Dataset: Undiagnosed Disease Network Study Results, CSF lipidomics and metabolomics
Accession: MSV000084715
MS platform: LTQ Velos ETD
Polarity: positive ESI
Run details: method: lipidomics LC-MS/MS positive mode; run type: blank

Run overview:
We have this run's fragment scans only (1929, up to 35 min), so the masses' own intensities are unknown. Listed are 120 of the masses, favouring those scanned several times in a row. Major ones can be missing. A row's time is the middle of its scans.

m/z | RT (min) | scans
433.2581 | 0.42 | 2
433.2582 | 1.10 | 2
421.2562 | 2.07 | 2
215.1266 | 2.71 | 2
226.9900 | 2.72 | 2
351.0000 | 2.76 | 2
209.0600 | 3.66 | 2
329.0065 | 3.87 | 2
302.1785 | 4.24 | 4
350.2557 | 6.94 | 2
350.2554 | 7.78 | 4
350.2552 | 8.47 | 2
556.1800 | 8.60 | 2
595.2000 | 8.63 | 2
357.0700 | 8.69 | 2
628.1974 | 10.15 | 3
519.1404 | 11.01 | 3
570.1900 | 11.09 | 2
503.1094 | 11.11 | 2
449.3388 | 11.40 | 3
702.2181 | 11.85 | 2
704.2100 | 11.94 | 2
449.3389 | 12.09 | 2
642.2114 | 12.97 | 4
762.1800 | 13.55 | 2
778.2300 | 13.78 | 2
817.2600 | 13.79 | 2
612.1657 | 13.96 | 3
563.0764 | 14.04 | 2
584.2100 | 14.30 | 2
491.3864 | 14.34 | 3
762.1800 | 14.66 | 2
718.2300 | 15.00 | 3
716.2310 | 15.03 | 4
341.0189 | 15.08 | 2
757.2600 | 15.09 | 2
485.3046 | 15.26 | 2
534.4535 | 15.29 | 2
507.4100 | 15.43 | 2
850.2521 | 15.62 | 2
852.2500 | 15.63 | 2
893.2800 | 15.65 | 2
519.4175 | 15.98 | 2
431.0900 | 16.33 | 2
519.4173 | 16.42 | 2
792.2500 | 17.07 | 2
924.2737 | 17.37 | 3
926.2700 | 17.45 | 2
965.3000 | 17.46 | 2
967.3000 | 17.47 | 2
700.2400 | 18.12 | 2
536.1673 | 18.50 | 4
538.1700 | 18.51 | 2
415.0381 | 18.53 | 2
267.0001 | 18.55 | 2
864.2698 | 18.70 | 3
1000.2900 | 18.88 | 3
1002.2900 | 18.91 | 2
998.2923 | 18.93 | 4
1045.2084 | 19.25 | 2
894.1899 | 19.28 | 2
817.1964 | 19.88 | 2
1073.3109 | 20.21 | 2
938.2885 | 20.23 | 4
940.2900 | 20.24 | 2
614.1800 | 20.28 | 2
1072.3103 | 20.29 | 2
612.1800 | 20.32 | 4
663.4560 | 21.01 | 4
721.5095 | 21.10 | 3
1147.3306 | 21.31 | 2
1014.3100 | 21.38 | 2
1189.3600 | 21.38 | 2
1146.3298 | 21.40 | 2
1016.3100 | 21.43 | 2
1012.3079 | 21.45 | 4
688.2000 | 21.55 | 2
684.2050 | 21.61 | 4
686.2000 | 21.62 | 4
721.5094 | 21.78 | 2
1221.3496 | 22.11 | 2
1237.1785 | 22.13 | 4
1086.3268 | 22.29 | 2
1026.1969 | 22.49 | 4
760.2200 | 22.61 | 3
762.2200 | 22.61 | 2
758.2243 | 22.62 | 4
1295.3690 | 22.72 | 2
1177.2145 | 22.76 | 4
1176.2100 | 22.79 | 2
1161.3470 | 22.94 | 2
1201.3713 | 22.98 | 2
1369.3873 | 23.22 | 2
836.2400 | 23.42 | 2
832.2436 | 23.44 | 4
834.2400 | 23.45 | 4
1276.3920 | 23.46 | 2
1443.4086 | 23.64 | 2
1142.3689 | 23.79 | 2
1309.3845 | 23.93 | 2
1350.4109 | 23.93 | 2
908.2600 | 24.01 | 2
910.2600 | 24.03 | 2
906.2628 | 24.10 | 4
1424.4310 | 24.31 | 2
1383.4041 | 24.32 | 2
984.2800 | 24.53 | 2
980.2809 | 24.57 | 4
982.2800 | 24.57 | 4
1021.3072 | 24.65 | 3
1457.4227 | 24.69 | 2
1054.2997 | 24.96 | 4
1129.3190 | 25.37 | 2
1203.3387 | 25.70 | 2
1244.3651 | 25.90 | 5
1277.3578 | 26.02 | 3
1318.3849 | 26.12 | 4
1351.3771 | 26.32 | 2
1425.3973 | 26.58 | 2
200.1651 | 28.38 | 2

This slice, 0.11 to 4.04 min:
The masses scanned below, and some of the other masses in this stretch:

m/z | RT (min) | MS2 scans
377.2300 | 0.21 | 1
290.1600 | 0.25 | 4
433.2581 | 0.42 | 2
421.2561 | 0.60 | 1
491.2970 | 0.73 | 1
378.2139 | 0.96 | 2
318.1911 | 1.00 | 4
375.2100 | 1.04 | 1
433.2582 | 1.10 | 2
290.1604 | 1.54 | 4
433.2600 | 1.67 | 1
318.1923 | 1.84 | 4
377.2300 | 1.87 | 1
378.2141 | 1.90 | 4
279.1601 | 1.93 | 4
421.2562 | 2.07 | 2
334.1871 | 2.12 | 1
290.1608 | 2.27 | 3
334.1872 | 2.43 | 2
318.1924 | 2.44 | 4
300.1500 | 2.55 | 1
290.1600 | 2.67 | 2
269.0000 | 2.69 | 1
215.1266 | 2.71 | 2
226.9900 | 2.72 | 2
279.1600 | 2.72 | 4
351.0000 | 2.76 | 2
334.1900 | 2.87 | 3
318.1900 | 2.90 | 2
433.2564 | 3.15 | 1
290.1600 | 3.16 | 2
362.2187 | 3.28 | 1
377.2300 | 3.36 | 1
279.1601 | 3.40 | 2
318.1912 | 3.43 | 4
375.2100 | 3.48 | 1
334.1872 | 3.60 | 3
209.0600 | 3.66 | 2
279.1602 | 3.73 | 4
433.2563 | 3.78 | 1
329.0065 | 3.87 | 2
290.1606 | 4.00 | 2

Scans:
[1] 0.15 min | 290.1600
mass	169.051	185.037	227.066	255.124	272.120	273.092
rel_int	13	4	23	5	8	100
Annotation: Ion formula C13H24NO6+; adduct and structure open. This scan alone may not settle the call. Some main peaks are unassigned, so the spectrum may be mixed.

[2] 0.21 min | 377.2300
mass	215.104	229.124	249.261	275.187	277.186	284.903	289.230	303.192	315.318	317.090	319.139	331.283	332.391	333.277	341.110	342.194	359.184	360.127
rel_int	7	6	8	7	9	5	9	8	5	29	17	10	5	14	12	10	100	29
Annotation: Tentative composition C20H34NaO5+. This scan alone may not settle the call.

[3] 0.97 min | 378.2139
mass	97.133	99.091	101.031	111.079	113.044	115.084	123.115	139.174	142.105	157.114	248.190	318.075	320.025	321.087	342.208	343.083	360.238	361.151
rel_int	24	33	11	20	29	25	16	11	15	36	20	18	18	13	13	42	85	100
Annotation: Tentative composition C17H32NO8+. This scan alone may not settle the call. Some main peaks are unassigned, so the spectrum may be mixed.

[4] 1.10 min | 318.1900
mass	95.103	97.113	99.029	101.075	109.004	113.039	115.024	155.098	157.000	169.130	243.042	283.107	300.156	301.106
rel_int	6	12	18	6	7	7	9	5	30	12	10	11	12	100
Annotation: Ion formula C15H28NO6+; adduct and structure open. This scan alone may not settle the call. Some main peaks are unassigned, so the spectrum may be mixed.

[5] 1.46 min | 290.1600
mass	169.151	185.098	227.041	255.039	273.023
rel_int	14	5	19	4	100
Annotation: Ion formula C13H24NO6+; adduct and structure open. This scan alone may not settle the call. Some main peaks are unassigned, so the spectrum may be mixed.

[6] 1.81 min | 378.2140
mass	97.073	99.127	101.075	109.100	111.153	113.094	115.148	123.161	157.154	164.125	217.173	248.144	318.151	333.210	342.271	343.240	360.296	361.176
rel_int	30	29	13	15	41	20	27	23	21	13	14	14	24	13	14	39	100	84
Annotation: Tentative composition C17H32NO8+. This scan alone may not settle the call.

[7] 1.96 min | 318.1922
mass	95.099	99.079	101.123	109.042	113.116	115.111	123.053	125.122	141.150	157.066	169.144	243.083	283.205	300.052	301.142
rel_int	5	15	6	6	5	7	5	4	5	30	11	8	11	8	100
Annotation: Ion formula C15H28NO6+; adduct and structure open. This scan alone may not settle the call. Some main peaks are unassigned, so the spectrum may be mixed.

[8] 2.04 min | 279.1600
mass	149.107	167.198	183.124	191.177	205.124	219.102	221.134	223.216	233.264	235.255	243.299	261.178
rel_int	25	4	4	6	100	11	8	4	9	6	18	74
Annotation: Ion formula C16H23O4+; adduct and structure open. This scan alone may not settle the call.

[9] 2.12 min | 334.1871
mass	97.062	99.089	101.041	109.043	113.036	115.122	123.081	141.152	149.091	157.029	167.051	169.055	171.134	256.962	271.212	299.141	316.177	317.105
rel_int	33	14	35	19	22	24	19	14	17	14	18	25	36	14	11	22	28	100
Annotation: Mass differences fit H2O to 316.177. Small ions: 149.091 C5H13N2O3+, 115.122 C6H15N2+.

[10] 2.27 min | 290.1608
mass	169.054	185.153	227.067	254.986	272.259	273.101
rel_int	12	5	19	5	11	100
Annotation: Ion formula C13H24NO6+; adduct and structure open. This scan alone may not settle the call. Some main peaks are unassigned, so the spectrum may be mixed.

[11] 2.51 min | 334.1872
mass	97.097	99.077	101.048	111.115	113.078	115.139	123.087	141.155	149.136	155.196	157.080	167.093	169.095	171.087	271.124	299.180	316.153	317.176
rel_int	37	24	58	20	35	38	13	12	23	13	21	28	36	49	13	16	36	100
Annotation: Ion formula C15H28NO7+; adduct and structure open. This scan alone may not settle the call. Some main peaks are unassigned, so the spectrum may be mixed.

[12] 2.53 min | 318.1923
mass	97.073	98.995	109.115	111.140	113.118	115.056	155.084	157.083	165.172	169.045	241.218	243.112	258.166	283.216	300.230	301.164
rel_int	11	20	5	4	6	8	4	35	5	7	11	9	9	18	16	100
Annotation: Likely formula C15H24O6 ([M+NH4]+, ion C15H28NO6+). This scan alone may not settle the call.
Fragment ions: 115.056 C9H7+; 301.164 C15H25O6+ (loss of NH3)

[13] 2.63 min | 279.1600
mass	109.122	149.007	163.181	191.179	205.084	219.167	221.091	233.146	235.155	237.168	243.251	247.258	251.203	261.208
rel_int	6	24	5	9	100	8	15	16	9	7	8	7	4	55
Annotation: Tentative composition C16H23O4+.

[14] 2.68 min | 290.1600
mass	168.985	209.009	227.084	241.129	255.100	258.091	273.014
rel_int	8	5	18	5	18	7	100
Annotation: Ion formula C13H24NO6+; adduct and structure open. This scan alone may not settle the call. Some main peaks are unassigned, so the spectrum may be mixed.

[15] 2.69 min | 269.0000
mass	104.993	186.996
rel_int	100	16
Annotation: Reads as salt cluster ion (C6H9O6Na4+). This scan alone may not settle the call.

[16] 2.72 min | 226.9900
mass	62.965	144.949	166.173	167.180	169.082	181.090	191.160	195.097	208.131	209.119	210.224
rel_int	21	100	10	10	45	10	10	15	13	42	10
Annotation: Reads as inorganic or metal-containing ion. This scan alone may not settle the call.

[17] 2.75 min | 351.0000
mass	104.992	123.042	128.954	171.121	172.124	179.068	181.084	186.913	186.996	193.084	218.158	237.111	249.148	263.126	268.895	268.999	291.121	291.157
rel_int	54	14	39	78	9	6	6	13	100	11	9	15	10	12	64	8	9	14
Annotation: Reads as salt cluster ion (C8H12O8Na5+). This scan alone may not settle the call.

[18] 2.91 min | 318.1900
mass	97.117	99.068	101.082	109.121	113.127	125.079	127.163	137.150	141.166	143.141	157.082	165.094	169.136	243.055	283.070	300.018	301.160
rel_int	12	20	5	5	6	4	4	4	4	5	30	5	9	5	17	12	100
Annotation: Ion formula C15H28NO6+; adduct and structure open. This scan alone may not settle the call.

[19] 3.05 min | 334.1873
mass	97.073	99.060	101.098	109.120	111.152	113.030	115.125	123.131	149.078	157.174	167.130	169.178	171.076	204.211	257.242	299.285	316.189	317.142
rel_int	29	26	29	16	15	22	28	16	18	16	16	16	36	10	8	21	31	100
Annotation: Small ions: 115.125 C6H15N2+.

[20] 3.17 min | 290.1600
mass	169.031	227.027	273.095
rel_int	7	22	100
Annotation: Ion formula C13H24NO6+; adduct and structure open. This scan alone may not settle the call. Some main peaks are unassigned, so the spectrum may be mixed.

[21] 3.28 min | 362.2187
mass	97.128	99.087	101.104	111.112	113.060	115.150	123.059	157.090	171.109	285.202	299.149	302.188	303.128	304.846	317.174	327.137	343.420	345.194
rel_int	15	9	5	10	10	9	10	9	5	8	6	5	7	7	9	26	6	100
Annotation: Mass differences fit NH3 to 345.194. Small ions: 115.150 C8H19+.

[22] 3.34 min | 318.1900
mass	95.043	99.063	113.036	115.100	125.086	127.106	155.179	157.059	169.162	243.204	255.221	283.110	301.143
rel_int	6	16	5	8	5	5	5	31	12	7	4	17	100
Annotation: Ion formula C15H28NO6+; adduct and structure open. This scan alone may not settle the call. Some main peaks are unassigned, so the spectrum may be mixed.

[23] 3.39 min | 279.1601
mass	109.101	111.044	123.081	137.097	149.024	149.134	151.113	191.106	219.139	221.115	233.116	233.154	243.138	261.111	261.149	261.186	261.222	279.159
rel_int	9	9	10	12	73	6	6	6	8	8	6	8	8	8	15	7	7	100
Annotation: Likely formula C16H22O4 ([M+H]+, ion C16H23O4+). Class: Benzene and substituted derivatives.
Fragment ions: 109.101 C8H13+ (loss of C8H10O4); 111.044 C6H7O2+ (loss of C10H16O2); 123.081 C8H11O+ (loss of C8H12O3); 137.097 C9H13O+ (loss of C7H10O3); 149.024 C8H5O3+ (loss of C8H18O); 149.134 C11H17+ (loss of C5H6O4); 151.113 C10H15O+ (loss of C6H8O3); 191.106 C12H15O2+ (loss of C4H8O2); 219.139 C14H19O2+ (loss of C2H4O2); 221.115 C13H17O3+ (loss of C3H6O); 233.116 C14H17O3+ (loss of C2H6O); 233.154 C15H21O2+ (loss of CH2O2); 243.138 C16H19O2+ (loss of 2 H2O); 261.149 C16H21O3+ (loss of H2O); 279.159 C16H23O4+ precursor

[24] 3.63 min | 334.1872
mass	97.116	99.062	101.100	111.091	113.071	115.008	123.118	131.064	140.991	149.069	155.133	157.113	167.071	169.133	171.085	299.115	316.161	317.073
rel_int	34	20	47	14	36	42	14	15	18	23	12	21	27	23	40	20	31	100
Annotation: Tentative composition C15H28NO7+. This scan alone may not settle the call. Some main peaks are unassigned, so the spectrum may be mixed.

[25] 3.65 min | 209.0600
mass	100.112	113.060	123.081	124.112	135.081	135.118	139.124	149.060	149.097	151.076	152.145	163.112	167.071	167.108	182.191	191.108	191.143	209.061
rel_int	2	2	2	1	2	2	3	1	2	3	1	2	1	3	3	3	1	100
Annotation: No confident match or formula.

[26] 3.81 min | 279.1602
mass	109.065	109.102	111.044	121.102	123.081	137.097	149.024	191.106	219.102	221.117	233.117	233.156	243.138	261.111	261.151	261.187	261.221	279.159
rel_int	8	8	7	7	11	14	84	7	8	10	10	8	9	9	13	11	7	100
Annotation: Likely formula C16H22O4 ([M+H]+, ion C16H23O4+).
Chance of each structure for C16H22O4 [M+H]+: Dibutyl phthalate, CCCCOC(=O)c1ccccc1C(=O)OCCCC (0.16); Octyl hydrogen phthalate, CCCCCCCCOC(=O)c1ccccc1C(=O)O (0.06); Diisobutyl phthalate, CC(C)COC(=O)c1ccccc1C(=O)OCC(C)C (0.04); MEHP, CCCCC(CC)COC(=O)c1ccccc1C(=O)O (0.04); none of these (0.70)
Fragment ions: 109.065 C7H9O+ (loss of C9H14O3); 109.102 C8H13+ (loss of C8H10O4); 111.044 C6H7O2+ (loss of C10H16O2); 121.102 C9H13+ (loss of C7H10O4); 123.081 C8H11O+ (loss of C8H12O3); 137.097 C9H13O+ (loss of C7H10O3); 149.024 C8H5O3+ (loss of C8H18O); 191.106 C12H15O2+ (loss of C4H8O2); 219.102 C13H15O3+ (loss of C3H8O); 221.117 C13H17O3+ (loss of C3H6O); 233.117 C14H17O3+ (loss of C2H6O); 233.156 C15H21O2+ (loss of CH2O2); 243.138 C16H19O2+ (loss of 2 H2O); 261.151 C16H21O3+ (loss of H2O); 279.159 C16H23O4+ precursor

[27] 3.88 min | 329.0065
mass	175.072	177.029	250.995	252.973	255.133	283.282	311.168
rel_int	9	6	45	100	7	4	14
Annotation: Tentative formulas, best first: C12H10O9P+, score 0.18.

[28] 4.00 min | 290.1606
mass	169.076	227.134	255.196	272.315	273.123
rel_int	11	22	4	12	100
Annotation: Ion formula C13H24NO6+; adduct and structure open. This scan alone may not settle the call.

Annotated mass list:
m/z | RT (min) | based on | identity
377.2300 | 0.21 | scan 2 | tentatively C20H34NaO5+
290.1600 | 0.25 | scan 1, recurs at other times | probably C13H24NO6+ (the spectrum may be mixed) (perhaps background, or a peak's tail)
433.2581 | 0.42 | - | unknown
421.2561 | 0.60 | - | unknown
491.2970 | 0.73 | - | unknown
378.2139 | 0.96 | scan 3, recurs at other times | tentatively C17H32NO8+ (the spectrum may be mixed) (perhaps background, or a peak's tail)
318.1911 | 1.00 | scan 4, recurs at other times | probably C15H28NO6+ (the spectrum may be mixed) (perhaps background, or a peak's tail)
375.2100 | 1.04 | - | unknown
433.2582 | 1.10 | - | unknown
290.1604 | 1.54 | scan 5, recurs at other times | probably C13H24NO6+ (the spectrum may be mixed) (perhaps background, or a peak's tail)
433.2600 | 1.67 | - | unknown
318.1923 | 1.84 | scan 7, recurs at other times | probably C15H28NO6+ (the spectrum may be mixed) (perhaps background, or a peak's tail)
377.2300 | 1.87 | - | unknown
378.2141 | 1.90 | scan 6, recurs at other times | tentatively C17H32NO8+ (perhaps background, or a peak's tail)
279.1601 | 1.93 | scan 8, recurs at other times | probably C16H23O4+ (perhaps background, or a peak's tail)
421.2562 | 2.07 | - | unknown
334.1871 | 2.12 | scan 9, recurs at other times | unknown (perhaps background, or a peak's tail)
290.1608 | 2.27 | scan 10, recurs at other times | probably C13H24NO6+ (the spectrum may be mixed) (perhaps background, or a peak's tail)
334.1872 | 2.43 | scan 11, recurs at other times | probably C15H28NO7+ (the spectrum may be mixed) (perhaps background, or a peak's tail)
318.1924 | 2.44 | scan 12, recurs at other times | probably C15H24O6 [M+NH4]+ (perhaps background, or a peak's tail)
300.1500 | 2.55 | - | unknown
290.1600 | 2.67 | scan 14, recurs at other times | probably C13H24NO6+ (the spectrum may be mixed) (perhaps background, or a peak's tail)
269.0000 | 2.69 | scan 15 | probably a salt cluster ion
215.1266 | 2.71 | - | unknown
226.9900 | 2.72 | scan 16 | probably an inorganic or metal-containing ion
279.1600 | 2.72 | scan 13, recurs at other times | tentatively C16H23O4+ (perhaps background, or a peak's tail)
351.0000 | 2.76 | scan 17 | probably a salt cluster ion
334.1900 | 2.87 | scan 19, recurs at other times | unknown (perhaps background, or a peak's tail)
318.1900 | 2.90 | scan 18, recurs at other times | probably C15H28NO6+ (perhaps background, or a peak's tail)
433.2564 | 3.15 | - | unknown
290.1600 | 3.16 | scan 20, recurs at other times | probably C13H24NO6+ (the spectrum may be mixed) (perhaps background, or a peak's tail)
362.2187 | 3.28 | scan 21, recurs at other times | unknown (perhaps background, or a peak's tail)
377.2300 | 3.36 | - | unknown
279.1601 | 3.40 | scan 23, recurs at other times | probably C16H22O4 [M+H]+ (perhaps background, or a peak's tail)
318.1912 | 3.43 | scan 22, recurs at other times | probably C15H28NO6+ (the spectrum may be mixed) (perhaps background, or a peak's tail)
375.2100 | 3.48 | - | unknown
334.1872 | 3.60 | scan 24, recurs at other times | tentatively C15H28NO7+ (the spectrum may be mixed) (perhaps background, or a peak's tail)
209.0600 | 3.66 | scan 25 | unknown
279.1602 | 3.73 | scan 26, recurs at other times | probably C16H22O4 [M+H]+ (perhaps background, or a peak's tail)
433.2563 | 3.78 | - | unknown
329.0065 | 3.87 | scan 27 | unknown
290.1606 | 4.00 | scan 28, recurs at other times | probably C13H24NO6+ (perhaps background, or a peak's tail)